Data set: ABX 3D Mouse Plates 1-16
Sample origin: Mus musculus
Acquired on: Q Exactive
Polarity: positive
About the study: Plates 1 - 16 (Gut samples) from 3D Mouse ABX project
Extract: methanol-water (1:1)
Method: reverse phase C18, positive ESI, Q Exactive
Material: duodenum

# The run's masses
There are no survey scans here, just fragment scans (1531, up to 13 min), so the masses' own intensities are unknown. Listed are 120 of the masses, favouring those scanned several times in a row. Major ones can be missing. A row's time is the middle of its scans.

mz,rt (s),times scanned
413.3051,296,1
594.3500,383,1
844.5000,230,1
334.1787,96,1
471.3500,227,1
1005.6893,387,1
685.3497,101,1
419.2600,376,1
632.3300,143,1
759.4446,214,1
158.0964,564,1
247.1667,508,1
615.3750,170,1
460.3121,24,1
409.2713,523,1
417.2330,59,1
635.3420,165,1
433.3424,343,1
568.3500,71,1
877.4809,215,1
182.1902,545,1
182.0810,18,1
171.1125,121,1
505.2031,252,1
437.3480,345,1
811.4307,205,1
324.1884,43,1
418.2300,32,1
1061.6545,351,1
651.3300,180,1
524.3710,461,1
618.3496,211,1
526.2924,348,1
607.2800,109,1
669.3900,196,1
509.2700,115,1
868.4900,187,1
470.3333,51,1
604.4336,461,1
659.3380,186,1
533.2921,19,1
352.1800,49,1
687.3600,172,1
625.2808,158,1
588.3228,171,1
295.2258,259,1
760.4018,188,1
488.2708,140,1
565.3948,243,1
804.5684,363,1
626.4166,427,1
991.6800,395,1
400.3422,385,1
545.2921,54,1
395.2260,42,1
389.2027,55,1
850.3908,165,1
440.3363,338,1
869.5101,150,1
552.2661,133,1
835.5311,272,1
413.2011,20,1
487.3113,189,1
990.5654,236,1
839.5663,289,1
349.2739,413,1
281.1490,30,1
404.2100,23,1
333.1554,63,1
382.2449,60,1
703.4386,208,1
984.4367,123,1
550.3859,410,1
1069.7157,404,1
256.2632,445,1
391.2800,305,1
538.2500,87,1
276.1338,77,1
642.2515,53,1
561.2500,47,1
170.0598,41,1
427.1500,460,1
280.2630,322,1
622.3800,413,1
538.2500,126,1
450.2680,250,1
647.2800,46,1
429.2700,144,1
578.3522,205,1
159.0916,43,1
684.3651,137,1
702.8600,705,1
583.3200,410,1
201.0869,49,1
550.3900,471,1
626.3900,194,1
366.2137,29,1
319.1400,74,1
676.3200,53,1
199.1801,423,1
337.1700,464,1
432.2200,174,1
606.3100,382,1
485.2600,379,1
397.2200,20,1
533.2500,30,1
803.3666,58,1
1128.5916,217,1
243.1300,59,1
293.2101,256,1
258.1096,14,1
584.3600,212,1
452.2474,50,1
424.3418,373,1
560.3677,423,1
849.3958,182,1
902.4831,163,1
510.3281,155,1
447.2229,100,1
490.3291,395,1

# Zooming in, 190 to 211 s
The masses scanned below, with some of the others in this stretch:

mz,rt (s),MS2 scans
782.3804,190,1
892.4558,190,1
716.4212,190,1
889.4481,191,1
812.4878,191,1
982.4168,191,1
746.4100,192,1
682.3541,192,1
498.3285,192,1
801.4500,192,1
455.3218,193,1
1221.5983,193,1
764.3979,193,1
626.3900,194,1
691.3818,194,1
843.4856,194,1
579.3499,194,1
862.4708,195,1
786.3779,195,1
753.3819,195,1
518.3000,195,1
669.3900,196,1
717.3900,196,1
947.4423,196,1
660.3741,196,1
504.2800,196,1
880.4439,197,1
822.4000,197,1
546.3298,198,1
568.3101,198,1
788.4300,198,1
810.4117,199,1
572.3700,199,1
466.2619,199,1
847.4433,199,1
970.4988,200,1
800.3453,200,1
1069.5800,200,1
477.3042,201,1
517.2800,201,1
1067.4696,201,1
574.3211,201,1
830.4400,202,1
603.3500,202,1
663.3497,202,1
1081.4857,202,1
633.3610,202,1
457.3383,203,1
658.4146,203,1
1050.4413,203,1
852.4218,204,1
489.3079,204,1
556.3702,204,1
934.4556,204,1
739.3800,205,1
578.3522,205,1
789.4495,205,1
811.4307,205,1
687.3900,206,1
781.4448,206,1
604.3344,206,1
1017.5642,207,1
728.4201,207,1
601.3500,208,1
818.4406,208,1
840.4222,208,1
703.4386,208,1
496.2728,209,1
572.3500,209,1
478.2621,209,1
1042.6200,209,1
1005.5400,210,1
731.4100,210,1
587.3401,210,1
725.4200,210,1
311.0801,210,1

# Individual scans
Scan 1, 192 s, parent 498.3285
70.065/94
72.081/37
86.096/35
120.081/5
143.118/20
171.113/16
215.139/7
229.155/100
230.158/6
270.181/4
Tentatively CCC(C)C(N)C(=O)NC(C(=O)N1CCCC1C(=O)NC(C(=O)NC(C)C(=O)O)C(C)C)C(C)C or a related isomer (C24H43N5O6, [M+H]+). Confidence 0.51.
Fragment ions: 70.065 C4H8N+; 72.081 C4H10N+; 86.096 C5H12N+; 120.081 C8H10N+; 143.118 C7H15N2O+; 171.113 C8H15N2O2+; 215.139 C10H19N2O3+; 229.155 C11H21N2O3+; 270.181 C13H24N3O3+

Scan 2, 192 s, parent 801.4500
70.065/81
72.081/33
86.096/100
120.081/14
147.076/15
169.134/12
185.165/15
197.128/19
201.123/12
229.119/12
C39H61N8O10+; most likely C39H60N8O10 as [M+H]+. No structure assigned. Confidence 0.79.
Fragment ions: 70.065 C4H8N+; 72.081 C4H10N+; 86.096 C5H12N+; 120.081 C8H10N+; 147.076 C5H11N2O3+; 169.134 C9H17N2O+; 185.165 C10H21N2O+; 197.128 C10H17N2O2+; 201.123 C9H17N2O3+

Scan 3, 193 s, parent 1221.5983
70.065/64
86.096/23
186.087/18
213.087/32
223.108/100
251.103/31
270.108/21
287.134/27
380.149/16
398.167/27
Low-mass fragments fit 86.096 C5H12N+, 70.065 C4H8N+. Formula: undetermined. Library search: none.

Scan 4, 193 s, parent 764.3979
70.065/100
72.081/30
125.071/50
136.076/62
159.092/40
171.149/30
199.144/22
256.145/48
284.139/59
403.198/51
[M+H]+ of C39H53N7O9; probably CC(C)C(N)C(=O)NC(C(=O)NC(Cc1ccc(O)cc1)C(=O)N1CCCC1C(=O)NC(Cc1c[nH]c2ccccc12)C(=O)NC(C(=O)O)C(C)O)C(C)C or a near isomer. Confidence 0.78.
Fragment ions: 70.065 C4H8N+; 72.081 C4H10N+; 125.071 C6H9N2O+; 136.076 C8H10NO+; 159.092 C10H11N2+; 171.149 C9H19N2O+; 199.144 C10H19N2O2+; 256.145 C15H18N3O+; 284.139 C16H18N3O2+

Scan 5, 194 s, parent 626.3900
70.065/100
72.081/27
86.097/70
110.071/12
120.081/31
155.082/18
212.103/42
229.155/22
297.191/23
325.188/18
Tentatively CCC(C)C(NC(=O)CNC(=O)C(CC(C)C)NC(=O)C1CCCN1)C(=O)NC(C(=O)NCC(=O)NCC(=O)O)C(C)CC or a related isomer (C29H51N7O8, [M+H]+). Confidence 0.51.
Fragment ions: 70.065 C4H8N+; 72.081 C4H10N+; 86.097 C5H12N+; 110.071 C5H8N3+; 120.081 C8H10N+; 155.082 C7H11N2O2+; 212.103 C9H14N3O3+; 229.155 C11H21N2O3+; 325.188 C15H25N4O4+

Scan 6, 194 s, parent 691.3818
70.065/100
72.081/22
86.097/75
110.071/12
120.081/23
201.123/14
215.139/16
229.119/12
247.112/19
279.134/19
Low-mass fragments fit 120.081 C8H10N+, 110.071 C5H8N3+, 86.097 C5H12N+, 72.081 C4H10N+, 70.065 C4H8N+. Formula: undetermined. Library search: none.

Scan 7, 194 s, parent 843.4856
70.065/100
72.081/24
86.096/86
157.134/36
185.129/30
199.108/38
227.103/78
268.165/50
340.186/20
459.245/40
Low-mass fragments fit 157.134 C8H17N2O+, 86.096 C5H12N+, 72.081 C4H10N+, 70.065 C4H8N+. Formula: undetermined. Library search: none.

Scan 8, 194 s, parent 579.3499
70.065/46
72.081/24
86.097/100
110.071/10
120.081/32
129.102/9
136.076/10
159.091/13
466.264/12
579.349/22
Low-mass fragments fit 159.091 C10H11N2+, 136.076 C8H10NO+, 120.081 C8H10N+, 110.071 C5H8N3+, 86.097 C5H12N+, 72.081 C4H10N+, 70.065 C4H8N+. Candidate ion formulas, none certain: C28H47N6O7+ 0.29. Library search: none.

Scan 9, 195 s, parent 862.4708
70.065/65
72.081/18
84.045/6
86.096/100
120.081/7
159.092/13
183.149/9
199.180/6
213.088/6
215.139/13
Low-mass fragments fit 159.092 C10H11N2+, 120.081 C8H10N+, 86.096 C5H12N+, 84.045 C4H6NO+, 72.081 C4H10N+, 70.065 C4H8N+. Formula: undetermined. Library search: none.

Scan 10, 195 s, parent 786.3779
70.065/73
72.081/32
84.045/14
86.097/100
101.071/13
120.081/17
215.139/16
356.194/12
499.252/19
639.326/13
Elutes with scan 4, and together they fit one molecule, C39H53N7O9, as [M+H]+ there and [M+Na]+ here. [M+Na]+ of C39H53N7O9; probably CC(C)C(N)C(=O)NC(C(=O)NC(Cc1ccc(O)cc1)C(=O)N1CCCC1C(=O)NC(Cc1c[nH]c2ccccc12)C(=O)NC(C(=O)O)C(C)O)C(C)C or a near isomer. Another ion of the same compound would help confirm this. Confidence 0.71.
Fragment ions: 70.065 C4H8N+; 72.081 C4H10N+; 84.045 C4H6NO+; 86.097 C5H12N+; 101.071 C4H9N2O+; 120.081 C8H10N+; 215.139 C10H19N2O3+

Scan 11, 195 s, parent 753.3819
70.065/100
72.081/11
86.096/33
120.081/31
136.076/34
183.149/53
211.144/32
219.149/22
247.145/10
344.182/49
C38H53N6O10+; most likely C38H52N6O10 as [M+H]+. No structure assigned. Confidence 0.87.
Fragment ions: 70.065 C4H8N+; 72.081 C4H10N+; 86.096 C5H12N+; 120.081 C8H10N+; 136.076 C8H10NO+; 183.149 C10H19N2O+; 211.144 C11H19N2O2+; 219.149 C13H19N2O+; 344.182 C15H26N3O6+

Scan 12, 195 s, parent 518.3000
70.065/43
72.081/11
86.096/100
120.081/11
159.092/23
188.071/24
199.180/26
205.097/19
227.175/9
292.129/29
C26H40N5O6+; most likely C26H39N5O6 as [M+H]+. No structure assigned. Confidence 0.85.
Fragment ions: 70.065 C4H8N+; 72.081 C4H10N+; 86.096 C5H12N+; 120.081 C8H10N+; 159.092 C10H11N2+; 188.071 C11H10NO2+; 199.180 C11H23N2O+; 205.097 C11H13N2O2+; 227.175 C12H23N2O2+; 292.129 C14H18N3O4+

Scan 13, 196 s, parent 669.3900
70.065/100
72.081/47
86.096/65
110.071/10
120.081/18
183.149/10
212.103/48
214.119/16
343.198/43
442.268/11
Low-mass fragments fit 120.081 C8H10N+, 110.071 C5H8N3+, 86.096 C5H12N+, 72.081 C4H10N+, 70.065 C4H8N+. Formula: undetermined. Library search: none.

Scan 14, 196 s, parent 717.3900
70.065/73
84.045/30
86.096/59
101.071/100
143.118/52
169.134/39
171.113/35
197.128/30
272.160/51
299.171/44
C34H53N8O9+; most likely C34H52N8O9 as [M+H]+. No structure assigned. Confidence 0.74.
Fragment ions: 70.065 C4H8N+; 84.045 C4H6NO+; 86.096 C5H12N+; 101.071 C4H9N2O+; 143.118 C7H15N2O+; 169.134 C9H17N2O+; 171.113 C8H15N2O2+; 197.128 C10H17N2O2+; 272.160 C12H22N3O4+

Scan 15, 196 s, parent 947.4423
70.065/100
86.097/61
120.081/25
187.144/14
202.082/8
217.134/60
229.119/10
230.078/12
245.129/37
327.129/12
Tentative composition C42H63N10O15+. Confidence 0.81.
Fragment ions: 70.065 C4H8N+; 86.097 C5H12N+; 120.081 C8H10N+; 187.144 C9H19N2O2+; 202.082 C7H12N3O4+; 217.134 C13H17N2O+; 245.129 C14H17N2O2+

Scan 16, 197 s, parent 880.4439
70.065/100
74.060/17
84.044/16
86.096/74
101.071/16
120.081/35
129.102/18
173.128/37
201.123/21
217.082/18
Low-mass fragments fit 173.128 C8H17N2O2+, 120.081 C8H10N+, 101.071 C4H9N2O+, 86.096 C5H12N+, 84.044 C4H6NO+, 74.060 C3H8NO+, 70.065 C4H8N+. Formula: undetermined. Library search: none.

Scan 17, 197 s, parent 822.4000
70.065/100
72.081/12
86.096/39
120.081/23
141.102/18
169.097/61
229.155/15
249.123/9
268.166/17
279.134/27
C41H56N7O11+; most likely C41H55N7O11 as [M+H]+. No structure assigned. Confidence 0.94.
Fragment ions: 70.065 C4H8N+; 72.081 C4H10N+; 86.096 C5H12N+; 120.081 C8H10N+; 141.102 C7H13N2O+; 169.097 C8H13N2O2+; 229.155 C11H21N2O3+; 249.123 C13H17N2O3+; 268.166 C13H22N3O3+; 279.134 C14H19N2O4+

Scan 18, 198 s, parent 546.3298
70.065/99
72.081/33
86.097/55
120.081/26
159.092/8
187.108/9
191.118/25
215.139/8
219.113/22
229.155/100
Ion formula C28H44N5O6+; adduct and structure open. Confidence 0.99. Class: Polypeptides.
Fragment ions: 70.065 C4H8N+; 72.081 C4H10N+; 86.097 C5H12N+; 120.081 C8H10N+; 159.092 C10H11N2+; 187.108 C8H15N2O3+; 191.118 C11H15N2O+; 215.139 C10H19N2O3+; 219.113 C12H15N2O2+; 229.155 C11H21N2O3+

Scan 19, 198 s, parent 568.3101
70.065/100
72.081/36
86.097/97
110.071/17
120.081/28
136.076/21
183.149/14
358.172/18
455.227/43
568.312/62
C28H43N5NaO6+; most likely C28H43N5O6 as [M+Na]+. No structure assigned. Another ion of the same compound would help confirm this. Confidence 0.92.
Fragment ions: 70.065 C4H8N+; 72.081 C4H10N+; 86.097 C5H12N+; 110.071 C5H8N3+; 120.081 C8H10N+; 136.076 C8H10NO+; 183.149 C10H19N2O+; 568.312 C28H43N5NaO6+ precursor

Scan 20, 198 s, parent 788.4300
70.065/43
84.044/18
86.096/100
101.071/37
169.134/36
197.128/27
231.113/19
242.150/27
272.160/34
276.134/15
C37H58N9O10+; most likely C37H57N9O10 as [M+H]+. No structure assigned. Confidence 0.80.
Fragment ions: 70.065 C4H8N+; 84.044 C4H6NO+; 86.096 C5H12N+; 101.071 C4H9N2O+; 169.134 C9H17N2O+; 197.128 C10H17N2O2+; 231.113 C13H15N2O2+; 242.150 C11H20N3O3+; 272.160 C12H22N3O4+; 276.134 C14H18N3O3+

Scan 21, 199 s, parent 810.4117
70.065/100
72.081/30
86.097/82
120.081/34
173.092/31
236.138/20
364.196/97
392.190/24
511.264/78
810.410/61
Comes out with scan 20, and together they fit one molecule, C37H57N9O10, as [M+H]+ there and [M+Na]+ here. That would make the ion C37H57N9NaO10+.
Fragment ions: 70.065 C4H8N+; 72.081 C4H10N+; 86.097 C5H12N+; 120.081 C8H10N+; 173.092 C7H13N2O3+; 810.410 C37H57N9NaO10+ precursor

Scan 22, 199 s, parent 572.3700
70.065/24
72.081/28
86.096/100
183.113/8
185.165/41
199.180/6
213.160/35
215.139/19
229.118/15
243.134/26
Tentative composition C30H55NO7P+. This spectrum alone may not be enough to confirm it. Confidence 0.60.
Fragment ions: 70.065 C4H8N+; 72.081 C4H10N+; 86.096 C5H12N+

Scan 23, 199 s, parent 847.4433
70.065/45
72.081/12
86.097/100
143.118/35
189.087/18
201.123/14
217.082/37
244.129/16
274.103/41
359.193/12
Low-mass fragments fit 143.118 C7H15N2O+, 86.097 C5H12N+, 72.081 C4H10N+, 70.065 C4H8N+. Formula: undetermined. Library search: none.

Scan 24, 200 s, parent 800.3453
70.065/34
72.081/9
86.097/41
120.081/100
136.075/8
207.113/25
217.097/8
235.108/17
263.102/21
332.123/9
Tentative composition C37H50N7O13+. Confidence 0.79.
Fragment ions: 70.065 C4H8N+; 72.081 C4H10N+; 86.097 C5H12N+; 120.081 C8H10N+; 136.075 C8H10NO+; 207.113 C11H15N2O2+; 217.097 C12H13N2O2+; 235.108 C12H15N2O3+; 263.102 C13H15N2O4+; 332.123 C16H18N3O5+

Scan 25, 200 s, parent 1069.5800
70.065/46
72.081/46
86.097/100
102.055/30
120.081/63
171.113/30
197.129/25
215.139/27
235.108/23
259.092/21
Low-mass fragments fit 171.113 C8H15N2O2+, 120.081 C8H10N+, 102.055 C4H8NO2+, 86.097 C5H12N+, 72.081 C4H10N+, 70.065 C4H8N+. Formula: undetermined. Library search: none.

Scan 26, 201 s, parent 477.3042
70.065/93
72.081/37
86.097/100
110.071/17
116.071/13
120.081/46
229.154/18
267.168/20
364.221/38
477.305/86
Tentative composition C23H42N4NaO5+. Confidence 0.69.
Fragment ions: 70.065 C4H8N+; 72.081 C4H10N+; 86.097 C5H12N+; 110.071 C5H8N3+; 116.071 C5H10NO2+; 120.081 C8H10N+; 229.154 C11H21N2O3+; 267.168 C12H24N2NaO3+; 364.221 C17H31N3NaO4+ loss of C6H11NO; 477.305 C23H42N4NaO5+ precursor

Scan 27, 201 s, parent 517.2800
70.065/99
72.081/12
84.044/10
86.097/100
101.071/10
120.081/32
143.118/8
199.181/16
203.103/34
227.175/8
Tentative composition C22H41N6O6S+. This spectrum alone may not be enough to confirm it. Confidence 0.69.
Chance of each structure for C22H40N6O6S [M+H]+: CSCCC(NC(=O)C(C)N)C(=O)NC(C)C(=O)N1CCCC1C(=O)NC(CCCCN)C(=O)O (in silico) (13%); something else (87%)
Fragment ions: 70.065 C4H8N+; 72.081 C4H10N+; 84.044 C4H6NO+; 86.097 C5H12N+; 101.071 C4H9N2O+; 120.081 C8H10N+; 143.118 C7H15N2O+; 199.181 C11H23N2O+; 203.103 C8H15N2O4+; 227.175 C12H23N2O2+

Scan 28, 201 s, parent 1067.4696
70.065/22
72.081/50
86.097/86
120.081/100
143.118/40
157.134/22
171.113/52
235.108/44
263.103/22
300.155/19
Low-mass fragments fit 171.113 C8H15N2O2+, 157.134 C8H17N2O+, 143.118 C7H15N2O+, 120.081 C8H10N+, 86.097 C5H12N+, 72.081 C4H10N+, 70.065 C4H8N+. Formula: undetermined. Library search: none.

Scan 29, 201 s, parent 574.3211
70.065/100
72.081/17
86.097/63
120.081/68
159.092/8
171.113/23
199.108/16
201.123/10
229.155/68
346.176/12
C29H44N5O7+; most likely C29H43N5O7 as [M+H]+. No structure assigned. Confidence 0.98. Class: Polypeptides.
Fragment ions: 70.065 C4H8N+; 72.081 C4H10N+; 86.097 C5H12N+; 120.081 C8H10N+; 159.092 C10H11N2+; 171.113 C8H15N2O2+; 199.108 C9H15N2O3+; 201.123 C9H17N2O3+; 229.155 C11H21N2O3+; 346.176 C18H24N3O4+

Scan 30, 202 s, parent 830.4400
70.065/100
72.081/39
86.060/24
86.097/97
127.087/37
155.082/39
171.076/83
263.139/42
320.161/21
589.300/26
C39H60N9O11+; most likely C39H59N9O11 as [M+H]+. No structure assigned. Confidence 0.86.
Fragment ions: 70.065 C4H8N+; 72.081 C4H10N+; 86.060 C4H8NO+; 86.097 C5H12N+; 127.087 C6H11N2O+; 155.082 C7H11N2O2+; 171.076 C7H11N2O3+; 263.139 C14H19N2O3+

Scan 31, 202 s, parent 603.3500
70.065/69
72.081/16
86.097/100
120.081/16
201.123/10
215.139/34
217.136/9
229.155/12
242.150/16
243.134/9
C30H47N6O7+; most likely C30H46N6O7 as [M+H]+. No structure assigned. A better scan would help confirm this. Confidence 0.80.
Fragment ions: 70.065 C4H8N+; 72.081 C4H10N+; 86.097 C5H12N+; 120.081 C8H10N+; 201.123 C9H17N2O3+; 215.139 C10H19N2O3+; 229.155 C11H21N2O3+; 242.150 C11H20N3O3+; 243.134 C11H19N2O4+

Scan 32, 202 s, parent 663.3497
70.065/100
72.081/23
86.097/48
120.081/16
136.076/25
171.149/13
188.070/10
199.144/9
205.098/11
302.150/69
C35H47N6O7+; most likely C35H46N6O7 as [M+H]+. No structure assigned. Confidence 0.97.
Chance of each structure for C35H46N6O7 [M+H]+: Tynorphin, CC(C)C(N)C(=O)NC(C(=O)NC(Cc1ccc(O)cc1)C(=O)N1CCCC1C(=O)NC(Cc1c[nH]c2ccccc12)C(=O)O)C(C)C (48%); something else (52%)
Fragment ions: 70.065 C4H8N+; 72.081 C4H10N+; 86.097 C5H12N+; 120.081 C8H10N+; 136.076 C8H10NO+; 171.149 C9H19N2O+; 188.070 C11H10NO2+; 199.144 C10H19N2O2+; 205.098 C11H13N2O2+; 302.150 C16H20N3O3+

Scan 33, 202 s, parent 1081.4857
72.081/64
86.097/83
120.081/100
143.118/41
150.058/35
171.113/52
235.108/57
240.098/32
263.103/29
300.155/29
Low-mass fragments fit 171.113 C8H15N2O2+, 143.118 C7H15N2O+, 120.081 C8H10N+, 86.097 C5H12N+, 72.081 C4H10N+. Formula: undetermined. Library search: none.

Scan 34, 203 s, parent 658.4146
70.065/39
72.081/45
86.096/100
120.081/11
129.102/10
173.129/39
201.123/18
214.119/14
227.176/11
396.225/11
Low-mass fragments fit 173.129 C8H17N2O2+, 120.081 C8H10N+, 86.096 C5H12N+, 72.081 C4H10N+, 70.065 C4H8N+. Formula: undetermined. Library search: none.

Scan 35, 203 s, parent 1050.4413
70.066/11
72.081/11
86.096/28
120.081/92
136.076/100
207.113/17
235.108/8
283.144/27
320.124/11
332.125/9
Tentative composition C49H64N9O17+. Confidence 0.59.
Fragment ions: 70.066 C4H8N+; 72.081 C4H10N+; 86.096 C5H12N+; 120.081 C8H10N+; 136.076 C8H10NO+; 207.113 C11H15N2O2+; 235.108 C12H15N2O3+; 283.144 C17H19N2O2+

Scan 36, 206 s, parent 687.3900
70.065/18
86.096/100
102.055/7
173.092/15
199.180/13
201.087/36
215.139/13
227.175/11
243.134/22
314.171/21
C31H55N6O11+; most likely C31H54N6O11 as [M+H]+. No structure assigned. Confidence 0.97.
Fragment ions: 70.065 C4H8N+; 86.096 C5H12N+; 102.055 C4H8NO2+; 173.092 C7H13N2O3+; 199.180 C11H23N2O+; 201.087 C8H13N2O4+; 215.139 C10H19N2O3+; 227.175 C12H23N2O2+; 243.134 C11H19N2O4+; 314.171 C14H24N3O5+

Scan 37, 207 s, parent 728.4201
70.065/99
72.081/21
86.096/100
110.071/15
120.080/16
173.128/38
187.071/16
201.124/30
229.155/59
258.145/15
Tentative composition C33H58N7O11+. Confidence 0.58.
Fragment ions: 70.065 C4H8N+; 72.081 C4H10N+; 86.096 C5H12N+; 110.071 C5H8N3+; 120.080 C8H10N+; 173.128 C8H17N2O2+; 187.071 C7H11N2O4+; 201.124 C9H17N2O3+; 229.155 C11H21N2O3+

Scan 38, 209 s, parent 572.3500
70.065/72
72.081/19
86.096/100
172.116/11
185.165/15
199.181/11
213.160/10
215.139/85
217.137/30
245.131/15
C27H50N5O6S+; most likely C27H49N5O6S as [M+H]+. No structure assigned. Confidence 0.97. Class: Polypeptides.
Fragment ions: 70.065 C4H8N+; 72.081 C4H10N+; 86.096 C5H12N+; 172.116 C9H18NS+; 185.165 C10H21N2O+; 199.181 C11H23N2O+; 213.160 C11H21N2O2+; 215.139 C10H19N2O3+; 217.137 C10H21N2OS+; 245.131 C11H21N2O2S+

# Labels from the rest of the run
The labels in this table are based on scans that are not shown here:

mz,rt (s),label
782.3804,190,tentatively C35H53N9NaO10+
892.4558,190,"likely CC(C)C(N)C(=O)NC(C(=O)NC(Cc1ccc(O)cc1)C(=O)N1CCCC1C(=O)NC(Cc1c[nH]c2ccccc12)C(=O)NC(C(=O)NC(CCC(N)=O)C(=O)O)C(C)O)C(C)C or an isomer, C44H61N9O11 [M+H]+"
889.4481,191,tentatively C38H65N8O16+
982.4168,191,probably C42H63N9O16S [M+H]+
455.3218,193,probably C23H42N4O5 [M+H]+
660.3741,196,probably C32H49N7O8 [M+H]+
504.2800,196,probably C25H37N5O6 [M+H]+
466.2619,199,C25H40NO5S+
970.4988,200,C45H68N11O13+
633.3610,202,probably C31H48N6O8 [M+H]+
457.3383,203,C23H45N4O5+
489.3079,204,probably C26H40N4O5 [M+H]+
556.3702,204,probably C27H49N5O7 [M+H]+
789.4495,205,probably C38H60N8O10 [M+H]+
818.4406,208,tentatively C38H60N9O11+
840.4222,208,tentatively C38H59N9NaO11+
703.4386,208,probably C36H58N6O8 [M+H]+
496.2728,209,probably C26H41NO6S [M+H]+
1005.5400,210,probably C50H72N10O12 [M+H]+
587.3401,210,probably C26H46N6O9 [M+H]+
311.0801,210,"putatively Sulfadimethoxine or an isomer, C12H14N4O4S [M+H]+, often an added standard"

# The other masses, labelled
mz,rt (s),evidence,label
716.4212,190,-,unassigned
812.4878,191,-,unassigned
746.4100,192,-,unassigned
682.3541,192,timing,probably [M+Na]+ of the molecule that gives 660.3741 (C32H49N7O8)
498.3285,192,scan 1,"tentatively CCC(C)C(N)C(=O)NC(C(=O)N1CCCC1C(=O)NC(C(=O)NC(C)C(=O)O)C(C)C)C(C)C or an isomer, C24H43N5O6 [M+H]+"
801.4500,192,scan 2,probably C39H60N8O10 [M+H]+
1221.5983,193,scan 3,unassigned
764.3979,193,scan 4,"likely CC(C)C(N)C(=O)NC(C(=O)NC(Cc1ccc(O)cc1)C(=O)N1CCCC1C(=O)NC(Cc1c[nH]c2ccccc12)C(=O)NC(C(=O)O)C(C)O)C(C)C or an isomer, C39H53N7O9 [M+H]+"
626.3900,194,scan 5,"tentatively CCC(C)C(NC(=O)CNC(=O)C(CC(C)C)NC(=O)C1CCCN1)C(=O)NC(C(=O)NCC(=O)NCC(=O)O)C(C)CC or an isomer, C29H51N7O8 [M+H]+"
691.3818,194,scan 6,unassigned
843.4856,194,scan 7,unassigned
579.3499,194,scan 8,unassigned
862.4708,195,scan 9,unassigned
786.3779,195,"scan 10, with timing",probably [M+Na]+ of the molecule that gives 764.3979 (C39H53N7O9)
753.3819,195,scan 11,probably C38H52N6O10 [M+H]+
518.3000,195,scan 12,probably C26H39N5O6 [M+H]+
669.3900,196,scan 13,unassigned
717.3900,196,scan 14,probably C34H52N8O9 [M+H]+
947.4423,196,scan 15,tentatively C42H63N10O15+
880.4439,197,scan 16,unassigned
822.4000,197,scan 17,probably C41H55N7O11 [M+H]+
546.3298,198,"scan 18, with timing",probably [M+H]+ of the molecule that gives 568.3101 (C28H43N5O6)
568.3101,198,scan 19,probably C28H43N5O6 [M+Na]+
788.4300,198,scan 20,probably C37H57N9O10 [M+H]+
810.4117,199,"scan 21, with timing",probably [M+Na]+ of the molecule that gives 788.4300 (C37H57N9O10)
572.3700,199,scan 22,tentatively C30H55NO7P+
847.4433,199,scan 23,unassigned
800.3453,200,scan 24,tentatively C37H50N7O13+
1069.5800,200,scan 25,unassigned
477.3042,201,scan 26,tentatively C23H42N4NaO5+
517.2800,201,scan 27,tentatively C22H41N6O6S+
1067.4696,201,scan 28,unassigned
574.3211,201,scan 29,probably C29H43N5O7 [M+H]+
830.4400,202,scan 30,probably C39H59N9O11 [M+H]+
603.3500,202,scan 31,probably C30H46N6O7 [M+H]+
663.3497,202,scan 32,probably C35H46N6O7 [M+H]+
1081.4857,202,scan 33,unassigned
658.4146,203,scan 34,unassigned
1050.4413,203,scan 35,tentatively C49H64N9O17+
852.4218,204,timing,probably [M+Na]+ of the molecule that gives 830.4400 (C39H59N9O11)
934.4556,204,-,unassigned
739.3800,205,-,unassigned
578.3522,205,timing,probably [M+Na]+ of the molecule that gives 556.3702 (C27H49N5O7)
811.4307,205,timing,probably [M+Na]+ of the molecule that gives 789.4495 (C38H60N8O10)
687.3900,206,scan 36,probably C31H54N6O11 [M+H]+
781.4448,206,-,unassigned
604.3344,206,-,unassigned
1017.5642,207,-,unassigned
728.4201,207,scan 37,tentatively C33H58N7O11+
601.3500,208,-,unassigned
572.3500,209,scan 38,probably C27H49N5O6S [M+H]+
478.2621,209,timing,probably [M+H-H2O]+ of the molecule that gives 496.2728 (C26H41NO6S)
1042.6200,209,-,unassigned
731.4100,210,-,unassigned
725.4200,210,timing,probably [M+Na]+ of the molecule that gives 703.4386 (C36H58N6O8)

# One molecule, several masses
- At 193 s, 2 masses probably come from one molecule, likely CC(C)C(N)C(=O)NC(C(=O)NC(Cc1ccc(O)cc1)C(=O)N1CCCC1C(=O)NC(Cc1c[nH]c2ccccc12)C(=O)NC(C(=O)O)C(C)O)C(C)C or an isomer (C39H53N7O9): 764.3979 [M+H]+ and 786.3779 [M+Na]+.
- At 196 s, 2 masses probably come from one molecule, C32H49N7O8: 660.3741 [M+H]+ and 682.3541 [M+Na]+.
- At 198 s, 2 masses probably come from one molecule, C28H43N5O6: 568.3101 [M+Na]+ and 546.3298 [M+H]+.
- At 198 s, 2 masses probably come from one molecule, C37H57N9O10: 788.4300 [M+H]+ and 810.4117 [M+Na]+.
- At 202 s, 2 masses probably come from one molecule, C39H59N9O11: 830.4400 [M+H]+ and 852.4218 [M+Na]+.
- At 204 s, 2 masses probably come from one molecule, C27H49N5O7: 556.3702 [M+H]+ and 578.3522 [M+Na]+.
- At 205 s, 2 masses probably come from one molecule, C38H60N8O10: 789.4495 [M+H]+ and 811.4307 [M+Na]+.
- At 208 s, 2 masses probably come from one molecule, C36H58N6O8: 703.4386 [M+H]+ and 725.4200 [M+Na]+.
- At 209 s, 2 masses probably come from one molecule, C26H41NO6S: 496.2728 [M+H]+ and 478.2621 [M+H-H2O]+.